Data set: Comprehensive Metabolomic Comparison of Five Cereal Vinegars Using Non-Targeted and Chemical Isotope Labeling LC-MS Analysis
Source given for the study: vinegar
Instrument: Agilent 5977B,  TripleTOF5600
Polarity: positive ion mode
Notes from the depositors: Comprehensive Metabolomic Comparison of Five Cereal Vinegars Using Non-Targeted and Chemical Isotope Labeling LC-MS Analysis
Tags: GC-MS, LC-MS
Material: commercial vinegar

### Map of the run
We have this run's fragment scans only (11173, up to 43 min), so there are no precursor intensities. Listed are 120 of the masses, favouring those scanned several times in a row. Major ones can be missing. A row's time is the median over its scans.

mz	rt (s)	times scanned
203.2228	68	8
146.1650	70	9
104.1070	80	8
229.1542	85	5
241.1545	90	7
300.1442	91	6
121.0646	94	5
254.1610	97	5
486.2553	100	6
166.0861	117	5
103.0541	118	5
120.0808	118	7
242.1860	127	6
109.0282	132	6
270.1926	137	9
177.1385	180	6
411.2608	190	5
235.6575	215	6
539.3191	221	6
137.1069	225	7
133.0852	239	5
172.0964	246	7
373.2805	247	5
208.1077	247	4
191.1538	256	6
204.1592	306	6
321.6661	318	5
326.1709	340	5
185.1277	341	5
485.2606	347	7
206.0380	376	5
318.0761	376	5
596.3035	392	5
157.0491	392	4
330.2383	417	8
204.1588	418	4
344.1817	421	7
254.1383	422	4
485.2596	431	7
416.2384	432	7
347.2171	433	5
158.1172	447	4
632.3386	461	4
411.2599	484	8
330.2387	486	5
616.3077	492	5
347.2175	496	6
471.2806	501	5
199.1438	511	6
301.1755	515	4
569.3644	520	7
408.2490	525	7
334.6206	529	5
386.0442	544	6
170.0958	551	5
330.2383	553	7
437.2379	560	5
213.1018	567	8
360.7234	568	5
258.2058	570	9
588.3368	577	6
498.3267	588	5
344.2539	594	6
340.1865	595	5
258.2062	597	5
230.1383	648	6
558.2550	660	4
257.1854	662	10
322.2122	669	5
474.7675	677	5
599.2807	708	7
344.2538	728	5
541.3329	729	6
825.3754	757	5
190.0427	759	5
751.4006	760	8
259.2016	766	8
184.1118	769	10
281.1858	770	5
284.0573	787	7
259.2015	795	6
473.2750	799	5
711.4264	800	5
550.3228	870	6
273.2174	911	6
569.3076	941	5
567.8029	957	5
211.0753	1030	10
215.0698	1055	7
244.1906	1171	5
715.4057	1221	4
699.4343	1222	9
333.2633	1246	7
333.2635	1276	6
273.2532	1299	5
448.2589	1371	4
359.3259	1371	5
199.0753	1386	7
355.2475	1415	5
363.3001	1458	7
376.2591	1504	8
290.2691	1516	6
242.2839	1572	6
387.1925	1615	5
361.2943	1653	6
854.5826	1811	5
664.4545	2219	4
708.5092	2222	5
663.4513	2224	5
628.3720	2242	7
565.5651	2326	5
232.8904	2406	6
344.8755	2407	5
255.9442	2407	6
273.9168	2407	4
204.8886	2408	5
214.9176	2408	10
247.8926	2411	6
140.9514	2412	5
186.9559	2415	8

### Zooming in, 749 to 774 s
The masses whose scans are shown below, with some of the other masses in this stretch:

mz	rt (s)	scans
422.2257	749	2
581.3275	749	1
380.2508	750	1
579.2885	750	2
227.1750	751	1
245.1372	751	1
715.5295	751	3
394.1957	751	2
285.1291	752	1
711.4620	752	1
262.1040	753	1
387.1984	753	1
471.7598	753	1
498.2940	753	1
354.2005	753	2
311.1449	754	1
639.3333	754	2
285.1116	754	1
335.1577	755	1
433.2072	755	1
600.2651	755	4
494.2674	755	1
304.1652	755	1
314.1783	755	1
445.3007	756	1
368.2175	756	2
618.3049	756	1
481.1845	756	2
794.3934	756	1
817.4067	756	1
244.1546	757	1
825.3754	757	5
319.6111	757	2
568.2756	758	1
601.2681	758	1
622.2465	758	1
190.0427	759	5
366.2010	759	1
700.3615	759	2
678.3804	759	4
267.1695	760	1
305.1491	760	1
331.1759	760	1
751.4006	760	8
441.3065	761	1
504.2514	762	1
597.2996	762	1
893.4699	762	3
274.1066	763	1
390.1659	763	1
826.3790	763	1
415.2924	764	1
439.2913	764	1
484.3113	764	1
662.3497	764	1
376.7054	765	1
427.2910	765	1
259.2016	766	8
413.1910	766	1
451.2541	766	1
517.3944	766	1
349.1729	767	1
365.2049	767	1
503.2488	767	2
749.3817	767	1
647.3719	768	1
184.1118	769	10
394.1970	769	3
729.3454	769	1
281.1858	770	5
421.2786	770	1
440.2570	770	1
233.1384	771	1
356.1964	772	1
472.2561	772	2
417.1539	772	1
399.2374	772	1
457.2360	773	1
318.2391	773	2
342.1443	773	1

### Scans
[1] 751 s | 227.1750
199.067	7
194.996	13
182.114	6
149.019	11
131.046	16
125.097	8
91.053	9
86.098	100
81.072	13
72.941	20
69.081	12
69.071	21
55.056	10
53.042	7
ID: Small ions: 125.097 C8H13O+, 69.071 C5H9+.

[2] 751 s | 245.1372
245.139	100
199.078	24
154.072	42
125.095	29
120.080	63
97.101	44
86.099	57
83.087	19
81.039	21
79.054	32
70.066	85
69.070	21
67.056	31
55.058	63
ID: Small ions: 97.101 C7H13+, 79.054 C6H7+, 70.066 C4H8N+, 69.070 C5H9+. Possible markers: 70.066 (proline immonium).

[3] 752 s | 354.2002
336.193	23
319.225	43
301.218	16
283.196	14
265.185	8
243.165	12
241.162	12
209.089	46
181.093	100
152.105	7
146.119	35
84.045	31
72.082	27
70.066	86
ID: Best ion formula, uncertain: C17H28N3O5+. Another ion of the same compound would help confirm this.

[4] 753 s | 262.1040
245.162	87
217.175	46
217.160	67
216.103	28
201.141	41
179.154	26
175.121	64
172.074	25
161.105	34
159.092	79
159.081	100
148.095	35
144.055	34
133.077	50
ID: No confident match or formula.

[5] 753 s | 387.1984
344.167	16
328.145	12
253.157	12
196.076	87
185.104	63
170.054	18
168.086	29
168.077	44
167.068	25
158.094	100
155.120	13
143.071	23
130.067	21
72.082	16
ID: Small ions: 143.071 C7H11O3+.

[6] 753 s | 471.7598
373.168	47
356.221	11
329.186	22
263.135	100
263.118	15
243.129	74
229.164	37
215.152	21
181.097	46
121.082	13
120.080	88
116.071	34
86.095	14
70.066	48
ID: Small ions: 116.071 C5H10NO2+, 70.066 C4H8N+. Possible markers: 70.066 (proline immonium).

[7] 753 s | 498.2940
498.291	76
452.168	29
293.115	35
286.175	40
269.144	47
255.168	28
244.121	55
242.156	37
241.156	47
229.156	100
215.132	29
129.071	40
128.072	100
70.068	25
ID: Small ions: 128.072 C6H10NO2+.

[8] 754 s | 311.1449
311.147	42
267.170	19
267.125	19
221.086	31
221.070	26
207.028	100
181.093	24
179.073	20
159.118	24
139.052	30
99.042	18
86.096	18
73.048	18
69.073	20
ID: Small ions: 159.118 C12H15+, 86.096 C5H12N+. Possible markers: 86.096 (leucine or isoleucine immonium).

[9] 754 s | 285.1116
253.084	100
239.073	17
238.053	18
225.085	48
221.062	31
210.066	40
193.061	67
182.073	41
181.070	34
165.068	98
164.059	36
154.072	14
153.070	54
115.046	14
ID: Precursor loses C5H8O4 to 153.070.

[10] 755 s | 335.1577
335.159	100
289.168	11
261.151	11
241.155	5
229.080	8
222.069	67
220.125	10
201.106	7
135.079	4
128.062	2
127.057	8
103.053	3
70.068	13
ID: Ion formula C15H24N2NaO5+; adduct and structure open. Another ion of the same compound would help confirm this.

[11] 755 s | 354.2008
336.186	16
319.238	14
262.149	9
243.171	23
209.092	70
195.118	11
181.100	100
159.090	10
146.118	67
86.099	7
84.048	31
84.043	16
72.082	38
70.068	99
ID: Ion formula C17H28N3O5+; adduct and structure open. Another ion of the same compound would help confirm this.

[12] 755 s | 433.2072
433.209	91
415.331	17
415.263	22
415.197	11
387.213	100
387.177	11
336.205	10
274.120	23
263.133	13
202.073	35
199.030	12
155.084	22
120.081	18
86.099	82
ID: Precursor loses H2O to 415.197. Small ions: 120.081 C8H10N+. Possible markers: 120.081 (phenylalanine immonium).

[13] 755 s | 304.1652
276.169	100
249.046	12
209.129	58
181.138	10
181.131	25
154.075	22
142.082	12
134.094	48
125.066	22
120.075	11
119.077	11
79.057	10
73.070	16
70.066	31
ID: Best ion formula, uncertain: C16H22N3O3+. This spectrum alone may not be enough to confirm it.

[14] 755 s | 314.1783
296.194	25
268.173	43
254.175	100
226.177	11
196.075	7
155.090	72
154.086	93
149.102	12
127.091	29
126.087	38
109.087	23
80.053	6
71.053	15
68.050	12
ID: Ion formula C15H25N2O5+; adduct and structure open. The selected precursor is its M+1 isotope peak.

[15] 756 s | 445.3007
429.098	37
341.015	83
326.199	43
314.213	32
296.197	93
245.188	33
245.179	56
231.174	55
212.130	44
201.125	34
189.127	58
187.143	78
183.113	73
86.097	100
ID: Best ion formula, uncertain: C21H41N4O6+. Estimated probability 0.71.
Peak formulas, by exact mass: m/z 326.199 C20H26N2O2+•; m/z 314.213 C20H28NO2+; m/z 296.197 C15H26N3O3+ (loss of C6H15NO3); m/z 231.174 C16H23O+; m/z 212.130 C14H16N2+•; m/z 201.125 C9H17N2O3+; m/z 189.127 C13H17O+; m/z 183.113 C9H15N2O2+; m/z 86.097 C5H12N+

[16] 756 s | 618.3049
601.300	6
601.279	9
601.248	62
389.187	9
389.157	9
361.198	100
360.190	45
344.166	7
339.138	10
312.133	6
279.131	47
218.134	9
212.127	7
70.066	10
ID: Small ions: 70.066 C4H8N+.

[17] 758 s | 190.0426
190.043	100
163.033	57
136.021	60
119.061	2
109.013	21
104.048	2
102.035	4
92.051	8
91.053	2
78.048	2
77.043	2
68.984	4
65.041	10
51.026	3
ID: Best ion formula, uncertain: C9H8N3S+. This spectrum alone may not be enough to confirm it. Estimated probability 0.55.
Candidates for C9H7N3S [M+H]+, with the chance of each: Tricyclazole, Cc1cccc2sc3nncn3c12: 26%; not listed: 74%
Peak formulas, by exact mass: m/z 190.043 C9H8N3S+ precursor; m/z 163.033 C8H7N2S+ (loss of HCN); m/z 136.021 C7H6NS+ (loss of C2H2N2)

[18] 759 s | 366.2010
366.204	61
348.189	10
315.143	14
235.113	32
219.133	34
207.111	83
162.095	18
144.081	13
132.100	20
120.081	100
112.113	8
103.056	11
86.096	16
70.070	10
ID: C18H28N3O5+; most likely C18H27N3O5 as [M+H]+. No structure assigned. Estimated probability 0.96. Likely class: Polypeptides.
Peak formulas, by exact mass: m/z 366.204 C18H28N3O5+ precursor; m/z 235.113 C17H15O+; m/z 219.133 C9H19N2O4+ (loss of C9H9NO); m/z 144.081 C10H10N+; m/z 120.081 C8H10N+; m/z 112.113 C7H14N+; m/z 86.096 C5H12N+

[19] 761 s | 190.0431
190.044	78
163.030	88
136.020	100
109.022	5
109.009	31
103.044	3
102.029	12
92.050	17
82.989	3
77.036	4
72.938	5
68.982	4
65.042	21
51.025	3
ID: Best ion formula, uncertain: C9H8N3S+. This spectrum alone may not be enough to confirm it. Some main peaks are unassigned, so the spectrum may be mixed.

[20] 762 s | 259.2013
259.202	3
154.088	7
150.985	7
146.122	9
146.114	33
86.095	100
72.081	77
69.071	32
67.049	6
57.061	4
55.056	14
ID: Best ion formula, uncertain: C13H27N2O3+. This spectrum alone may not be enough to confirm it.

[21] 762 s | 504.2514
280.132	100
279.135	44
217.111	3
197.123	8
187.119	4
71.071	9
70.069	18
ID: C25H35N4O7+; most likely C25H34N4O7 as [M+H]+. No structure assigned. The selected precursor is its M+1 isotope peak. Estimated probability 0.87.

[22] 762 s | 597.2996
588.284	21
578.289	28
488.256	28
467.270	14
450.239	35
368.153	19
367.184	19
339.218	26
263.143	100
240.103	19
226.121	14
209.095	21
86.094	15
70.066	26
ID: Small ions: 70.066 C4H8N+. Possible markers: 70.066 (proline immonium).

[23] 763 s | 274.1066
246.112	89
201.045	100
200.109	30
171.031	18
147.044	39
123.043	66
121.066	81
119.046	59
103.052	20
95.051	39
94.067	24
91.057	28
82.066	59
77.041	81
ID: C15H16NO4+; most likely C15H15NO4 as [M+H]+. No structure assigned. Some main peaks are unassigned, so the spectrum may be mixed.

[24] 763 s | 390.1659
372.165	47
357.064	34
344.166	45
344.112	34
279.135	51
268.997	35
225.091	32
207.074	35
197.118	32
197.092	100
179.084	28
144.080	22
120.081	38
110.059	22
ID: C19H24N3O6+; most likely C19H23N3O6 as [M+H]+. No structure assigned. Estimated probability 0.78. Likely class: Carboxylic acids and derivatives.
Candidates for C19H23N3O6 [M+H]+, with the chance of each: O=C1CCC(C(=O)N2CC(O)CC2C(=O)NC(Cc2ccccc2)C(=O)O)N1 (in silico): 11%; not listed: 89%
Peak formulas, by exact mass: m/z 344.112 C18H18NO6+ (loss of CH6N2); m/z 279.135 C14H19N2O4+ (loss of C5H5NO2); m/z 225.091 C15H13O2+ (loss of C4H11N3O4); m/z 197.118 C11H17O3+ (loss of C8H7N3O3); m/z 197.092 C9H13N2O3+ (loss of C10H11NO3); m/z 144.080 C10H10N+; m/z 120.081 C8H10N+

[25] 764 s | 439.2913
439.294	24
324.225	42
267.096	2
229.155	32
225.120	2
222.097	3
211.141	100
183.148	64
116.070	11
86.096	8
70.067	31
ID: C22H39N4O5+; most likely C22H38N4O5 as [M+H]+. No structure assigned. Estimated probability 0.97. Likely class: Polypeptides.
Candidates for C22H38N4O5 [M+H]+, with the chance of each: CC(C)CC(N)C(=O)N1CCCC1C(=O)NC(CC(C)C)C(=O)N1CCCC1C(=O)O (in silico): 7%; CCC(C)C(N)C(=O)N1CCCC1C(=O)NC(CC(C)C)C(=O)N1CCCC1C(=O)O (in silico): 4%; CCC(C)C(NC(=O)C1CCCN1C(=O)C(N)CC(C)C)C(=O)N1CCCC1C(=O)O (in silico): 3%; not listed: 86%
Peak formulas, by exact mass: m/z 439.294 C22H39N4O5+ precursor; m/z 229.155 C11H21N2O3+; m/z 211.141 C6H19N4O4+; m/z 183.148 C10H19N2O+; m/z 116.070 C5H10NO2+; m/z 86.096 C5H12N+

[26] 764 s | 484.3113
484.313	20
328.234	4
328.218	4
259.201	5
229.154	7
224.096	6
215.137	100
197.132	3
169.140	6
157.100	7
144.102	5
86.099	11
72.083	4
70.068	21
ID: C23H42N5O6+; most likely C23H41N5O6 as [M+H]+. No structure assigned. Estimated probability 0.96.
Peak formulas, by exact mass: m/z 484.313 C23H42N5O6+ precursor; m/z 259.201 C13H27N2O3+; m/z 229.154 C11H21N2O3+; m/z 144.102 C7H14NO2+

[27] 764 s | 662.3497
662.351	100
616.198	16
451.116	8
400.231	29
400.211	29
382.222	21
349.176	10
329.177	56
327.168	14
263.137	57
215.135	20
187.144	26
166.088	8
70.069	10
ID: Small ions: 166.088 C9H12NO2+.

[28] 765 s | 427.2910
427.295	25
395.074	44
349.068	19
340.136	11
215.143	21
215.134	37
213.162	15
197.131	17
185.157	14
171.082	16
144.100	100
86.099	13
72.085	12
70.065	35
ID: Best ion formula, uncertain: C21H39N4O5+. This spectrum alone may not be enough to confirm it.

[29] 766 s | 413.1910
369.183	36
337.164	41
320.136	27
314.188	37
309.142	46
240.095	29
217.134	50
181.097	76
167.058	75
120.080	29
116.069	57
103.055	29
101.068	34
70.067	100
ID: Small ions: 103.055 C8H7+.

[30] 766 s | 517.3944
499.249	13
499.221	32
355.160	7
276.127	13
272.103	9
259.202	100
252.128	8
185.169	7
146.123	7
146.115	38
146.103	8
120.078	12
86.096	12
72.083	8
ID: Ion formula C26H53N4O6+; adduct and structure open. Estimated probability 0.98. Likely class: Carboxylic acids and derivatives.
Peak formulas, by exact mass: m/z 259.202 C13H27N2O3+; m/z 86.096 C5H12N+

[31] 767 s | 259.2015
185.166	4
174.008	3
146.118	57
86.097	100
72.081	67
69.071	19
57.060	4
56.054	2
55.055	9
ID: C13H27N2O3+; most likely C13H26N2O3 as [M+H]+. No structure assigned. Estimated probability 0.99. Likely class: Carboxylic acids and derivatives.
Candidates for C13H26N2O3 [M+H]+, with the chance of each: CCOC(=O)C(NC(=O)C(N)C(C)CC)C(C)C (in silico): 17%; not listed: 83%
Peak formulas, by exact mass: m/z 146.118 C7H16NO2+ (loss of C6H11NO); m/z 86.097 C5H12N+ (loss of C8H15NO3); m/z 72.081 C4H10N+ (loss of C9H17NO3); m/z 69.071 C5H9+ (loss of C8H18N2O3); m/z 55.055 C4H7+

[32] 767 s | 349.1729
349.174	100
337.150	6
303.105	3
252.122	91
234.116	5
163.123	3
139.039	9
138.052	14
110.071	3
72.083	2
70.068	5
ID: Best ion formula, uncertain: C16H26N2NaO5+. Another ion of the same compound would help confirm this. Estimated probability 0.85.
Peak formulas, by exact mass: m/z 349.174 C16H26N2NaO5+ precursor; m/z 139.039 C7H7O3+; m/z 138.052 C5H9NNaO2+

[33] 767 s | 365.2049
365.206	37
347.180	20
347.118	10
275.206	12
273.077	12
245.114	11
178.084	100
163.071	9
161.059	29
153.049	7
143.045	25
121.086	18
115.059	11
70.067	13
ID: Small ions: 143.045 C5H7N2O3+, 121.086 C5H13O3+.

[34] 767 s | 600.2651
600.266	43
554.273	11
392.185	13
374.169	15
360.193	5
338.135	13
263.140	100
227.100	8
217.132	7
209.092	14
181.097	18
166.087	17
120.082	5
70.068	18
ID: C29H38N5O9+; most likely C29H37N5O9 as [M+H]+. No structure assigned. Estimated probability 0.90. Likely class: Carboxylic acids and derivatives.
Candidates for C29H37N5O9 [M+H]+, with the chance of each: O=C(O)CCC(NC(=O)C1CCCN1C(=O)C1CCC(=O)N1)C(=O)N1CCCC1C(=O)NC(Cc1ccccc1)C(=O)O (in silico): 17%; not listed: 83%
Peak formulas, by exact mass: m/z 600.266 C29H38N5O9+ precursor; m/z 360.193 C19H26N3O4+; m/z 338.135 C15H20N3O6+; m/z 263.140 C14H19N2O3+; m/z 227.100 C5H15N4O6+; m/z 209.092 C10H13N2O3+; m/z 181.097 C9H13N2O2+; m/z 166.087 C9H12NO2+; m/z 120.082 C8H10N+

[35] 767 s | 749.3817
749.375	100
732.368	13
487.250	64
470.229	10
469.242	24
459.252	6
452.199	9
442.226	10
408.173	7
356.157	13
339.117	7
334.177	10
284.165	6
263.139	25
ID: Unassigned.

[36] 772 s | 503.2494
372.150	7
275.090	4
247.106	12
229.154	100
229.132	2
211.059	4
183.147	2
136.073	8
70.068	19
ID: C25H35N4O7+; most likely C25H34N4O7 as [M+H]+. No structure assigned. Estimated probability 0.92. Likely class: Polypeptides.
Peak formulas, by exact mass: m/z 229.154 C11H21N2O3+

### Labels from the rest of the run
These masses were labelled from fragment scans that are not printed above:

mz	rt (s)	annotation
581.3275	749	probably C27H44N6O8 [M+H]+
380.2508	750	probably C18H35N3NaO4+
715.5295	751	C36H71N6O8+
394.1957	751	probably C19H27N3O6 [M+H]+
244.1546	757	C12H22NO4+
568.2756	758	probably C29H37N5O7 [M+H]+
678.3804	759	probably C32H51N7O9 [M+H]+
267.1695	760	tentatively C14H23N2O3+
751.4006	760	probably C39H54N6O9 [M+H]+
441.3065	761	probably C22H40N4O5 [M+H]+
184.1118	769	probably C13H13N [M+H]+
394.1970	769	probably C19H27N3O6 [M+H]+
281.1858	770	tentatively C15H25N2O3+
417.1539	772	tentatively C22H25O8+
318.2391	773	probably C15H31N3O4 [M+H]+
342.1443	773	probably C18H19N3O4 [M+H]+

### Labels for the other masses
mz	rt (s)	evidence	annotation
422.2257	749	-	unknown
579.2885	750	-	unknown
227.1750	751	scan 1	unknown
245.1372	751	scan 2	unknown
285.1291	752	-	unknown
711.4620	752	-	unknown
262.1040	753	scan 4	unknown
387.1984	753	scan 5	unknown
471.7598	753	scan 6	unknown
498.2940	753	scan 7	unknown
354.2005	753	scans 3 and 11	tentatively C17H28N3O5+
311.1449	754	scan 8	unknown
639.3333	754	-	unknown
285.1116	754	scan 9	unknown
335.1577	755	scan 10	probably C15H24N2NaO5+
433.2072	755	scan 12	unknown
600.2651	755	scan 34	probably C29H37N5O9 [M+H]+
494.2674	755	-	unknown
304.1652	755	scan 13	tentatively C16H22N3O3+
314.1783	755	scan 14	perhaps an isotope peak of C15H25N2O5+
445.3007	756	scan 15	tentatively C21H41N4O6+
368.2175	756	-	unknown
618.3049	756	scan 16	unknown
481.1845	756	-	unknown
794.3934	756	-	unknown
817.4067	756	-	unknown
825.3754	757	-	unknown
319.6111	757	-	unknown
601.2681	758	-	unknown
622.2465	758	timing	probably [M+Na]+ of the molecule that gives 600.2651 (C29H37N5O9)
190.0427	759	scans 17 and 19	tentatively C9H8N3S+
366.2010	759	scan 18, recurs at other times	probably C18H27N3O5 [M+H]+ (perhaps background, or a peak's tail)
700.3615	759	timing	probably [M+Na]+ of the molecule that gives 678.3804 (C32H51N7O9)
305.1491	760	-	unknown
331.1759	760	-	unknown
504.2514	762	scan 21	perhaps an isotope peak of C25H35N4O7+
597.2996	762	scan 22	unknown
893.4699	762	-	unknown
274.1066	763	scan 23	probably C15H15NO4 [M+H]+ (the spectrum may be mixed)
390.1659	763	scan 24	probably C19H23N3O6 [M+H]+
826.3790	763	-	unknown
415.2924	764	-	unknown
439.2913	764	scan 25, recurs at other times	probably C22H38N4O5 [M+H]+ (perhaps background, or a peak's tail)
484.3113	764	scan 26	probably C23H41N5O6 [M+H]+
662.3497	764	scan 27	unknown
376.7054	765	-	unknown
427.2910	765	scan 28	tentatively C21H39N4O5+
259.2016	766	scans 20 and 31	probably C13H26N2O3 [M+H]+
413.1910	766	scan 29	unknown
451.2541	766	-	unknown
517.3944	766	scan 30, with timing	probably [2M+H]+ of the molecule that gives 259.2016 (C13H26N2O3)
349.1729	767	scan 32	tentatively C16H26N2NaO5+
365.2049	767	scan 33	unknown
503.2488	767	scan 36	probably C25H34N4O7 [M+H]+
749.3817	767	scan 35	unknown
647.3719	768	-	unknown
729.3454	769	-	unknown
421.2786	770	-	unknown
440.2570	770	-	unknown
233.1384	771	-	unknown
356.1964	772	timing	probably [M+K]+ of the molecule that gives 318.2391 (C15H31N3O4)
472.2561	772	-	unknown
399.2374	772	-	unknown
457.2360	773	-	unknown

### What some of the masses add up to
- At 755 s, 2 masses probably come from one molecule, C29H37N5O9: 600.2651 [M+H]+ and 622.2465 [M+Na]+.
- At 759 s, 2 masses probably come from one molecule, C32H51N7O9: 678.3804 [M+H]+ and 700.3615 [M+Na]+.
- At 766 s, 2 masses probably come from one molecule, C13H26N2O3: 259.2016 [M+H]+ and 517.3944 [2M+H]+.
- At 773 s, 2 masses probably come from one molecule, C15H31N3O4: 318.2391 [M+H]+ and 356.1964 [M+K]+.